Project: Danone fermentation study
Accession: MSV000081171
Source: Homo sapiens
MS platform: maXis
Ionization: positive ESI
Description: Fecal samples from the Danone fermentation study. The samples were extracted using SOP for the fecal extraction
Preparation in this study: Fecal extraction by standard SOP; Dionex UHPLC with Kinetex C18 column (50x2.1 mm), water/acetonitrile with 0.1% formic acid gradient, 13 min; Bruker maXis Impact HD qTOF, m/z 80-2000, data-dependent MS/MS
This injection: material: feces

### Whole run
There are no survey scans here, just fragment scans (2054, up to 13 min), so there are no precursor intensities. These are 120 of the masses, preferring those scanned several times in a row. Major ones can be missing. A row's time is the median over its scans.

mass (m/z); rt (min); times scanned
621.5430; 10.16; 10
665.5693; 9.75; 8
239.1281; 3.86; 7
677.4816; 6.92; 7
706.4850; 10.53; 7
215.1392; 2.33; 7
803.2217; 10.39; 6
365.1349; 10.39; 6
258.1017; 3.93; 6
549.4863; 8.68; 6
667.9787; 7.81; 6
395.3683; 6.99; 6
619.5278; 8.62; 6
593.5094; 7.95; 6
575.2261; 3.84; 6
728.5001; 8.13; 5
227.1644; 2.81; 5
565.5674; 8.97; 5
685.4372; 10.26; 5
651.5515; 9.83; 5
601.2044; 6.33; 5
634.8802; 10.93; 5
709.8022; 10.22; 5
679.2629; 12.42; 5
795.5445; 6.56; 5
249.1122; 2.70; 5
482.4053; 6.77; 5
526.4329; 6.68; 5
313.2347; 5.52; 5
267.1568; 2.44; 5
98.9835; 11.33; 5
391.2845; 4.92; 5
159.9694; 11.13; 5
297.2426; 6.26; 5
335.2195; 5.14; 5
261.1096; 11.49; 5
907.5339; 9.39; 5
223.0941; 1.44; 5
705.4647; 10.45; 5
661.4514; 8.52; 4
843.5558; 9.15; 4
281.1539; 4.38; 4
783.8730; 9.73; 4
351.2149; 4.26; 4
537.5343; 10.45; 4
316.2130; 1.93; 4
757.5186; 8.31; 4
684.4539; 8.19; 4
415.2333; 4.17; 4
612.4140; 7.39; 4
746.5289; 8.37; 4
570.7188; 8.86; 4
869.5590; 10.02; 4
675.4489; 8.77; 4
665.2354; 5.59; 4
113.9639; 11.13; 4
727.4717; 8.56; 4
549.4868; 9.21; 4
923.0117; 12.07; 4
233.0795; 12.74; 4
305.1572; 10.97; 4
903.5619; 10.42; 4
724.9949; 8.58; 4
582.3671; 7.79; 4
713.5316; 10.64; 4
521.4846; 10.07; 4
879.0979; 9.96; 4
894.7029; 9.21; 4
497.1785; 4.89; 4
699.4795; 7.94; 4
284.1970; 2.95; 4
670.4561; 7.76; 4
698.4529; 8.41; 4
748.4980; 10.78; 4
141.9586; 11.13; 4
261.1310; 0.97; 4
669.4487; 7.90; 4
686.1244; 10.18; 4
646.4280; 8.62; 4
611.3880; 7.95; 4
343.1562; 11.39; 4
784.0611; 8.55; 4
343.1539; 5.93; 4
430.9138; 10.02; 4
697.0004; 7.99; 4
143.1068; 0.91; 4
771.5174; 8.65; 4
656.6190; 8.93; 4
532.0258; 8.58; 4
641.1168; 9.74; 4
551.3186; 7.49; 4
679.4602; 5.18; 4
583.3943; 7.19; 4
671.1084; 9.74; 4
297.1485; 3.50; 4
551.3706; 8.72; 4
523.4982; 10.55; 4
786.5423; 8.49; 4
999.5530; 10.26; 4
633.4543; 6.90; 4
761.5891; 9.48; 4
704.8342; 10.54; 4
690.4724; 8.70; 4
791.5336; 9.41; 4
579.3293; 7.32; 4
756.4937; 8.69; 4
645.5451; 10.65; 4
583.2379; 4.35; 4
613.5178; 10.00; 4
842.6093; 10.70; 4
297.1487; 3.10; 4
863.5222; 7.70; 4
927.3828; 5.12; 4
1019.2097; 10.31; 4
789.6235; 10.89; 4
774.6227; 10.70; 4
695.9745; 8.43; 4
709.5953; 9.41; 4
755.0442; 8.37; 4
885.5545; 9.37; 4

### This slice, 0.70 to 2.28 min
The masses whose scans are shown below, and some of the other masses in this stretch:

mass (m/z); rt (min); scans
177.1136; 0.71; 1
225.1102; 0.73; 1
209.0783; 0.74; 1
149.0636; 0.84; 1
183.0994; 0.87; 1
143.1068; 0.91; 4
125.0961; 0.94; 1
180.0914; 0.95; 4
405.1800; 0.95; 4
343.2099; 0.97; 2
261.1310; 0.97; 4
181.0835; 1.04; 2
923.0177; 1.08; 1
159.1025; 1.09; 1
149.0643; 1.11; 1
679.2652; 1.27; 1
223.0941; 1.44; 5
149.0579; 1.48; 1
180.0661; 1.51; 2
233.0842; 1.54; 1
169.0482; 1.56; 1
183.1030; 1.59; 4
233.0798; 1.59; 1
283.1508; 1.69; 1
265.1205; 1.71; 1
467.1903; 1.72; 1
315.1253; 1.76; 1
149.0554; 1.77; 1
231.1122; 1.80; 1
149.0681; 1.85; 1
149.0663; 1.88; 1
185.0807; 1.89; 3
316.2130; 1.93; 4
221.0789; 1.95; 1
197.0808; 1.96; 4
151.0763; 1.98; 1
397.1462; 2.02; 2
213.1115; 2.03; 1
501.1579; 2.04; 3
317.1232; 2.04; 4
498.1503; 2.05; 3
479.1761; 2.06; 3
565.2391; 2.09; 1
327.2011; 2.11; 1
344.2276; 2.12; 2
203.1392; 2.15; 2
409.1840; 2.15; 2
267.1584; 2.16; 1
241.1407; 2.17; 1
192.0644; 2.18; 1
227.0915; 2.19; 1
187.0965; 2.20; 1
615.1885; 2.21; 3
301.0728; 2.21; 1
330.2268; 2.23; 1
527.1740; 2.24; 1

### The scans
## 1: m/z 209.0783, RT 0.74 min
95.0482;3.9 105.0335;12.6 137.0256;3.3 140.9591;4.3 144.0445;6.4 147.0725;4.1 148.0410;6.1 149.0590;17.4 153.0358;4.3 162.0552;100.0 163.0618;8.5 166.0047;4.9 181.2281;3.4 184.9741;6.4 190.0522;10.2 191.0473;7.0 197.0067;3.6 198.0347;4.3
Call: Best ion formula, uncertain: C9H14NaO4+. A better scan would help confirm this. Much of the strong signal is not assigned to this ion.

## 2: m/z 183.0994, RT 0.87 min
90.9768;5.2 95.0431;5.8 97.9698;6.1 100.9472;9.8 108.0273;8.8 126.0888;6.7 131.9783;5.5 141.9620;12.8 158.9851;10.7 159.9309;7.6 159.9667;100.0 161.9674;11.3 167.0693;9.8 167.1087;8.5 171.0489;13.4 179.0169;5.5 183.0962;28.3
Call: Likely inorganic or metal-containing ion. A better scan would help confirm this.

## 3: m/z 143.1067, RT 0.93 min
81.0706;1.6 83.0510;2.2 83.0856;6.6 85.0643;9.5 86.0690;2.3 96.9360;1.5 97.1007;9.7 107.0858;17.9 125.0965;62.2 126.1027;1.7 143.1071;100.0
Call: C8H15O2+; most likely C8H14O2 as [M+H]+. No structure assigned.
Annotated peaks: 83.0856 C6H11+ (loss of C2H4O2); 85.0643 C5H9O+ (loss of C3H6O); 97.1007 C7H13+ (loss of CH2O2); 107.0858 C8H11+ (loss of 2 H2O); 125.0965 C8H13O+ (loss of H2O); 143.1071 precursor

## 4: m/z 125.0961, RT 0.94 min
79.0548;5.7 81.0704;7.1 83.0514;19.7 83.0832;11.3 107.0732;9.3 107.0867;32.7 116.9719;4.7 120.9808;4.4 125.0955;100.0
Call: Best ion formula, uncertain: C8H13O+.

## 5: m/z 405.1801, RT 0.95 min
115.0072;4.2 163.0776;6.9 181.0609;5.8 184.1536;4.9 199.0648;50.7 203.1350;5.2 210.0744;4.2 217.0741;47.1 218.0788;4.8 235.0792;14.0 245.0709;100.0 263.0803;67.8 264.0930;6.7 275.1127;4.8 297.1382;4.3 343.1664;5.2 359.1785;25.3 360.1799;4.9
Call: Best ion formula, uncertain: C24H25N2O4+. A better scan would help confirm this.
Annotated peaks: 181.0609 C8H9N2O3+; 217.0741 C12H11NO3+•; 245.0709 C16H9N2O+; 263.0803 C16H11N2O2+; 297.1382 C21H17N2+

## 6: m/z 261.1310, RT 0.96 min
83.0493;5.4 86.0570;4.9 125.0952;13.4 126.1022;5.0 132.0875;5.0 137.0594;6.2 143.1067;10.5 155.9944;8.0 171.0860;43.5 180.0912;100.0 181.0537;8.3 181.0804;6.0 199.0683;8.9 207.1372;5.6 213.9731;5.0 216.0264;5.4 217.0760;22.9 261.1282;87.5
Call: By mass alone: 126.1022 C6H12N3+, 83.0493 C5H7O+.

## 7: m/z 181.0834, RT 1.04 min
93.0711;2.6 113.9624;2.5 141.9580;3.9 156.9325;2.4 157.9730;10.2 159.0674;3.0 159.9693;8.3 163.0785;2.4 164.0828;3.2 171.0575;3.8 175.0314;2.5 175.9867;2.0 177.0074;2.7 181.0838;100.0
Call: Likely inorganic or metal-containing ion. A better scan would help confirm this.

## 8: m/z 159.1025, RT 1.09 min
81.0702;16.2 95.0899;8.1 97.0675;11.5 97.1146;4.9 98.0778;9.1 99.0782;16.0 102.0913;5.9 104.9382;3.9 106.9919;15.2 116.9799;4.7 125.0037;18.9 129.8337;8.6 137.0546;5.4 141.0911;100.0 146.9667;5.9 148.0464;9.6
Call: C8H15O3+; most likely C8H14O3 as [M+H]+. No structure assigned. A better scan would help confirm this.
Annotated peaks: 81.0702 C6H9+ (loss of C2H6O3); 141.0911 C8H13O2+ (loss of H2O)

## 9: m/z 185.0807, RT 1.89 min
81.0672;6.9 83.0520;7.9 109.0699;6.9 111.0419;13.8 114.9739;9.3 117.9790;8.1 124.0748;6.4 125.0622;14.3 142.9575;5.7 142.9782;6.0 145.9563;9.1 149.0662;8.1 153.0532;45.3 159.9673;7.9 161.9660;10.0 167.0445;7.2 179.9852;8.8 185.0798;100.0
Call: C9H13O4+; most likely C9H12O4 as [M+H]+. No structure assigned.

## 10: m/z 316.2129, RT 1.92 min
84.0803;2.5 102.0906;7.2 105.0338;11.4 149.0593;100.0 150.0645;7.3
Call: Best ion formula, uncertain: C16H30NO5+. A better scan would help confirm this.
Annotated peaks: 102.0906 C5H12NO+; 105.0338 C7H5O+; 149.0593 C9H9O2+

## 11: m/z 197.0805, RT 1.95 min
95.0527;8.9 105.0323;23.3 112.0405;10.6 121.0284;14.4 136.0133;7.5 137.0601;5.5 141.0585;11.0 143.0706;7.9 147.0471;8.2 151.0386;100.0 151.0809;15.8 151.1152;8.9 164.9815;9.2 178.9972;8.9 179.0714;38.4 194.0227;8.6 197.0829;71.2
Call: Precursor loses C2H6O to 151.0386. By mass alone: 143.0706 C7H11O3+.

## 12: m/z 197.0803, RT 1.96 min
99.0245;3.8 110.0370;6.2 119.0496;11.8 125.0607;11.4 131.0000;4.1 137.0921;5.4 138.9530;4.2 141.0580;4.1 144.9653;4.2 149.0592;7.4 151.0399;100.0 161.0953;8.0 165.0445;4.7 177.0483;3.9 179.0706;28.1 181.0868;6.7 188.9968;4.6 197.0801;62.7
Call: The ion is C10H13O4+. A better scan would help confirm this.

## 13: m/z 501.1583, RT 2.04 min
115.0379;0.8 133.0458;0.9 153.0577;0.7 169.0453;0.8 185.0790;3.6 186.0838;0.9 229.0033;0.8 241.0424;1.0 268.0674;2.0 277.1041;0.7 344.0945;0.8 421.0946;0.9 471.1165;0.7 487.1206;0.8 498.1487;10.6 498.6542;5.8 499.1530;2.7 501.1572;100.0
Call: Best ion formula, uncertain: C20H30NaO13+.

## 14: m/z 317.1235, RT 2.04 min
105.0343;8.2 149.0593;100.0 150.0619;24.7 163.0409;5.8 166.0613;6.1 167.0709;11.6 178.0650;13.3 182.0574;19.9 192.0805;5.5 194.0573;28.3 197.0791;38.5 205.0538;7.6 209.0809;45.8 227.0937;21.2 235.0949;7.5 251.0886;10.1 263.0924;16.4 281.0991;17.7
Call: C14H21O8+; most likely C14H20O8 as [M+H]+. No structure assigned. A better scan would help confirm this.
Annotated peaks: 105.0343 C7H5O+; 149.0593 C9H9O2+; 167.0709 C9H11O3+; 182.0574 C9H10O4+•; 194.0573 C10H10O4+•; 209.0809 C11H13O4+; 235.0949 C13H15O4+; 263.0924 C14H15O5+ (loss of 3 H2O)

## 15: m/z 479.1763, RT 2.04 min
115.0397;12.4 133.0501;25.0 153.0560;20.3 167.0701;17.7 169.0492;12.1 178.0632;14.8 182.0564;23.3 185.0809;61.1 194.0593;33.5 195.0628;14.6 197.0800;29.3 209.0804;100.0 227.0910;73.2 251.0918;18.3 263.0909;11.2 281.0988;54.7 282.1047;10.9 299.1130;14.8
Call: Level 3: C20H30O13 | [M+H]+ | Kelampayoside A or isomer | COc1cc(OC2OC(COC3OCC(O)(CO)C3O)C(O)C(O)C2O)cc(OC)c1OC The isomer 2-[(3,4,5-trihydroxyoxan-2-yl)oxymethyl]-6-(3,4,5-trimethoxyphenoxy)oxane-3,4,5-triol (COc1cc(OC2OC(COC3OCC(O)C(O)C3O)C(O)C(O)C2O)cc(OC)c1OC) fits about as well.
Annotated peaks: 115.0397 C5H7O3+; 133.0501 C5H9O4+; 167.0701 C9H11O3+; 178.0632 C10H10O3+•; 182.0564 C9H10O4+•; 185.0809 C9H13O4+; 197.0800 C10H13O4+; 209.0804 C11H13O4+; 227.0910 C11H15O5+; 251.0918 C13H15O5+; 263.0909 C14H15O5+; 299.1130 C14H19O7+

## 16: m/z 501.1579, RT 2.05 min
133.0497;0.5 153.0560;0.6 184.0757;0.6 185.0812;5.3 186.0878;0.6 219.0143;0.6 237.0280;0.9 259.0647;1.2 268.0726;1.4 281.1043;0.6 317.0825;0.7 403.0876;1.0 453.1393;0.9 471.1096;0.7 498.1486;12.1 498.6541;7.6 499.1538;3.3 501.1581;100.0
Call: Appears at about the same time as scan 15, and together they fit one molecule, C20H30O13, as [M+H]+ there and [M+Na]+ here. So this ion is probably C20H30NaO13+.

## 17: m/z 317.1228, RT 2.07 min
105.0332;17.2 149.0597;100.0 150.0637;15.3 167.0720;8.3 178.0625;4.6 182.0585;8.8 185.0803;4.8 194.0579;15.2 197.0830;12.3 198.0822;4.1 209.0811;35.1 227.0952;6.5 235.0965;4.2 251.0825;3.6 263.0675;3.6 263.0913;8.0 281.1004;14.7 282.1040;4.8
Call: Best ion formula, uncertain: C14H21O8+. May be an in-source fragment.
Annotated peaks: 105.0332 C7H5O+; 149.0597 C9H9O2+; 185.0803 C9H13O4+; 194.0579 C10H10O4+•; 209.0811 C11H13O4+; 235.0965 C13H15O4+; 263.0913 C14H15O5+ (loss of 3 H2O); 281.1004 C14H17O6+ (loss of 2 H2O)

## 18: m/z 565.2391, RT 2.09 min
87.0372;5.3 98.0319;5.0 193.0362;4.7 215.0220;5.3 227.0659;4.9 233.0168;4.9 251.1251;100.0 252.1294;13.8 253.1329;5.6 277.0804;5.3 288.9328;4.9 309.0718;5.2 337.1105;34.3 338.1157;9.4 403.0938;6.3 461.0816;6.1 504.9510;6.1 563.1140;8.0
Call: Best ion formula, uncertain: C30H38NaO9+. A better scan would help confirm this.
Annotated peaks: 251.1251 C12H20NaO4+; 309.0718 C16H14NaO5+
Structure candidates for C30H38O9 [M+Na]+, most likely first: 7-Deacetoxy-7-Oxokhivorin, CC(=O)OC1CC(OC(C)=O)C2(C)C(CC(=O)C3(C)C2CCC2(C)C(c4ccoc4)OC(=O)C4OC423)C1(C)C (0.16); other (0.84)

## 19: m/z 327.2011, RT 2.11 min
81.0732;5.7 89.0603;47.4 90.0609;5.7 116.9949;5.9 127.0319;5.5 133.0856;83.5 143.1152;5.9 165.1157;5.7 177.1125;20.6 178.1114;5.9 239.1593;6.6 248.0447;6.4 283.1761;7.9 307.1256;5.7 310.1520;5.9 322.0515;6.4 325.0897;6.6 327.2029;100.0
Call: C14H30O8, seen as [M+H]+; assigned to heptaethylene glycol, OCCOCCOCCOCCOCCOCCOCCO. Likely class: Organooxygen compounds.
Annotated peaks: 89.0603 C4H9O2+ (piece *CCOCCO); 133.0856 C6H13O3+ (piece *CCOCCOCCO); 177.1125 C8H17O4+ (piece *CCOCCOCCOCCO); 283.1761 C12H27O7+ (loss of C2H4O); 327.2029 precursor
Structure candidates for C14H30O8 [M+H]+, most likely first: heptaethylene glycol, OCCOCCOCCOCCOCCOCCOCCO (0.92); other (0.08)

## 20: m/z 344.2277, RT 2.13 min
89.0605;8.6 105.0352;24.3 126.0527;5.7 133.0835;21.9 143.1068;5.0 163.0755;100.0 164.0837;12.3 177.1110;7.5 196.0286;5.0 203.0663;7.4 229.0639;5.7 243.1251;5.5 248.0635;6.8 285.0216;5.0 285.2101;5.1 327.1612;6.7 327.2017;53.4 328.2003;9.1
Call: Comes out with scan 19, and the two masses fit one molecule, C14H30O8, as [M+H]+ there and [M+NH4]+ here. [M+NH4]+ of C14H30O8; best candidate, uncertain: heptaethylene glycol, OCCOCCOCCOCCOCCOCCOCCO. A better scan would help confirm this.
Annotated peaks: 89.0605 C4H9O2+; 143.1068 C8H15O2+; 163.0755 C10H11O2+; 164.0837 C10H12O2+•; 177.1110 C8H17O4+; 327.2017 C14H31O8+ (loss of NH3)
Structure candidates for C14H30O8 [M+NH4]+, most likely first: heptaethylene glycol, OCCOCCOCCOCCOCCOCCOCCO (0.52); other (0.48)

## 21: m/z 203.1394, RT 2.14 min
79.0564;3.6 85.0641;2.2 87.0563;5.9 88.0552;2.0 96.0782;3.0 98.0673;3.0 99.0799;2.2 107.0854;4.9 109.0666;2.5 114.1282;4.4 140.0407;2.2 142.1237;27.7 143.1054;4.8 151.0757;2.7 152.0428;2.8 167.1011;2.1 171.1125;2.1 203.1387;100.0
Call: Best ion formula, uncertain: C9H19N2O3+.

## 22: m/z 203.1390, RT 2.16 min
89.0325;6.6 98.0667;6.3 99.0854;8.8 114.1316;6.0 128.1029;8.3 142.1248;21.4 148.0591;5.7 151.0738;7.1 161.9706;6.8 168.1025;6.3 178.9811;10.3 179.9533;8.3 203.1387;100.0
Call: Best ion formula, uncertain: C9H19N2O3+. A better scan would help confirm this.

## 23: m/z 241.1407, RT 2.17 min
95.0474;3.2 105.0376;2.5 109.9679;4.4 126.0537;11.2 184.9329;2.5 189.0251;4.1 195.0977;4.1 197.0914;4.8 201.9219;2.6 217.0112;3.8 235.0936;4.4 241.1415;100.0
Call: Best ion formula, uncertain: C11H22NaO4+. A better scan would help confirm this.

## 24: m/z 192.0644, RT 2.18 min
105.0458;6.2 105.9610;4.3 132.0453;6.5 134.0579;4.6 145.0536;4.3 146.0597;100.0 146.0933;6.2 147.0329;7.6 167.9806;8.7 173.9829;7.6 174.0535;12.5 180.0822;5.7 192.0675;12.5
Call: [M+H]+ of C10H9NO3; best candidate, uncertain: (2-oxo-2,3-dihydro-1H-indol-3-yl)acetic acid, O=C(O)CC1C(O)=Nc2ccccc21. A better scan would help confirm this.
Annotated peaks: 146.0597 C9H8NO+ (loss of CH2O2); 192.0675 precursor
Structure candidates for C10H9NO3 [M+H]+, most likely first: (2-oxo-2,3-dihydro-1H-indol-3-yl)acetic acid, O=C(O)CC1C(O)=Nc2ccccc21 (0.54); 5-hydroxyindole-3-acetic acid, O=C(O)Cc1c[nH]c2ccc(O)cc12 (0.04); other (0.42)

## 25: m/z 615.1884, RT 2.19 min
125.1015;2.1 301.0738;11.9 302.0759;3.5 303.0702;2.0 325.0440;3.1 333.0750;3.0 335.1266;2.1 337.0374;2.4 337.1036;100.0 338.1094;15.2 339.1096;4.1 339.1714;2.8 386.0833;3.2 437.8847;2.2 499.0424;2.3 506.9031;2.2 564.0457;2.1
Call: Unassigned.

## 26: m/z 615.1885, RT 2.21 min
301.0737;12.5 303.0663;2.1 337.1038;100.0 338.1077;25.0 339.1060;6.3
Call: No annotation.

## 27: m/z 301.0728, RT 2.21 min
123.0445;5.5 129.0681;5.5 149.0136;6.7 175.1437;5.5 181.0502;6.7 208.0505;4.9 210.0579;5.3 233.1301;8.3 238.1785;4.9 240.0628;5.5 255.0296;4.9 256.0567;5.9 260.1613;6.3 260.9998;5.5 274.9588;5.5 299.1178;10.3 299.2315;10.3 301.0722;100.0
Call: Best ion formula, uncertain: C16H14ClN2O2+. A better scan would help confirm this.

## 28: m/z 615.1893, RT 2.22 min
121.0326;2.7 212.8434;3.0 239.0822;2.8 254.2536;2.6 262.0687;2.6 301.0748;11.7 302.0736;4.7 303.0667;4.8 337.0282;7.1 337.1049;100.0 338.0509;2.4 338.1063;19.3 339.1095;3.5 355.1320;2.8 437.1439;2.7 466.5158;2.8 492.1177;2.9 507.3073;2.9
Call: Unassigned.

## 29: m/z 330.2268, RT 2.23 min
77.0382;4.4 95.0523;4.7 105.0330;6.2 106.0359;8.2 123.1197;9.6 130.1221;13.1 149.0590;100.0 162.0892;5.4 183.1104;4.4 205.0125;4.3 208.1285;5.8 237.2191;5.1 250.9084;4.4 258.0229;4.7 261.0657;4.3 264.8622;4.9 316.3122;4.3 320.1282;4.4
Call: Best ion formula, uncertain: C17H32NO5+.
Annotated peaks: 77.0382 C6H5+; 105.0330 C7H5O+; 130.1221 C7H16NO+; 149.0590 C9H9O2+

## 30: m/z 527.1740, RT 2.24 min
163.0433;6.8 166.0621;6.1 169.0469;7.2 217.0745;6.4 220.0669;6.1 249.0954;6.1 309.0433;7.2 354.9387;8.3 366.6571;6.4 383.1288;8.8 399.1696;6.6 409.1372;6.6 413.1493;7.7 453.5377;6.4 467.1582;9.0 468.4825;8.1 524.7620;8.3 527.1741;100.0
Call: Best ion formula, uncertain: C22H32NaO13+. This spectrum alone may not be enough to confirm it.

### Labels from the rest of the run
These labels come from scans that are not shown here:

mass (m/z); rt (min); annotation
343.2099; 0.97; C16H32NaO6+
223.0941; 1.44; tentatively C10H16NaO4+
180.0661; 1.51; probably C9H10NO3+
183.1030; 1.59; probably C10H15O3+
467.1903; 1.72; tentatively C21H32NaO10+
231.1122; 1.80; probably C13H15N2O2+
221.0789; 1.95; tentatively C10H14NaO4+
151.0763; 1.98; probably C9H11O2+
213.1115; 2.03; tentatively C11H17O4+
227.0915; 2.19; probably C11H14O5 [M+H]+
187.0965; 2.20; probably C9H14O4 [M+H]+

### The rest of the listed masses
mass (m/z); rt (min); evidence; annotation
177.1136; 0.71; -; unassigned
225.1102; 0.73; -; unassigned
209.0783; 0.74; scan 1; tentatively C9H14NaO4+ (the spectrum may be mixed)
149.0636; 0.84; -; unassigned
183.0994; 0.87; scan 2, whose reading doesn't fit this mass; unassigned
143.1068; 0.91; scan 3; probably C8H14O2 [M+H]+
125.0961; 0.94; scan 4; tentatively C8H13O+
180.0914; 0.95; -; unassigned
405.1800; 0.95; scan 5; tentatively C24H25N2O4+
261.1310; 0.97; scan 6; unassigned
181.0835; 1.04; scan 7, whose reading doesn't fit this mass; unassigned
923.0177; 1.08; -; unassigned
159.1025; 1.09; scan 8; probably C8H14O3 [M+H]+
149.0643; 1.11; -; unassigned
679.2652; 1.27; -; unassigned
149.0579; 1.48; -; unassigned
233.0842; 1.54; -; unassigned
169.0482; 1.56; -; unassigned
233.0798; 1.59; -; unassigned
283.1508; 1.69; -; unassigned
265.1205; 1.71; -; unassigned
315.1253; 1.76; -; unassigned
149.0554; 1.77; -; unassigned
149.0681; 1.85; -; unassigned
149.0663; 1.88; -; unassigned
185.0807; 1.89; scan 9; probably C9H12O4 [M+H]+
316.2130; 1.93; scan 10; tentatively C16H30NO5+
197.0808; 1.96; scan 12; probably C10H13O4+
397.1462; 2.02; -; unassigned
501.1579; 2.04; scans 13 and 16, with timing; probably [M+Na]+ of the molecule that gives 479.1761 (tentatively Kelampayoside A or an isomer)
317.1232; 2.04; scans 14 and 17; probably C14H20O8 [M+H]+
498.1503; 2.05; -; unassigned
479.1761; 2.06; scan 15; tentatively Kelampayoside A or an isomer, C20H30O13 [M+H]+
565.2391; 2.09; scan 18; tentatively C30H38NaO9+
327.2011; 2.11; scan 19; heptaethylene glycol, C14H30O8 [M+H]+, usually a lab contaminant
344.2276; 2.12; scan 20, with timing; probably [M+NH4]+ of the molecule that gives 327.2011 (heptaethylene glycol), usually a lab contaminant
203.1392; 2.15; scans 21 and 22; tentatively C9H19N2O3+
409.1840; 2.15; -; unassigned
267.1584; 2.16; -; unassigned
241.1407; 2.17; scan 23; tentatively C11H22NaO4+
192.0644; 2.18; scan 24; tentatively (2-oxo-2,3-dihydro-1H-indol-3-yl)acetic acid, C10H9NO3 [M+H]+
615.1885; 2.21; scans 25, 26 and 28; unassigned
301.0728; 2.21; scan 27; tentatively C16H14ClN2O2+
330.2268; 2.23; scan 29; tentatively C17H32NO5+
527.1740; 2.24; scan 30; tentatively C22H32NaO13+

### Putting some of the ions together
- At 2.06 min, 2 masses probably come from one molecule, tentatively Kelampayoside A or an isomer (C20H30O13): 479.1761 [M+H]+ and 501.1579 [M+Na]+.
- At 2.11 min, 2 masses probably come from one molecule, heptaethylene glycol (C14H30O8), usually a lab contaminant: 327.2011 [M+H]+ and 344.2276 [M+NH4]+.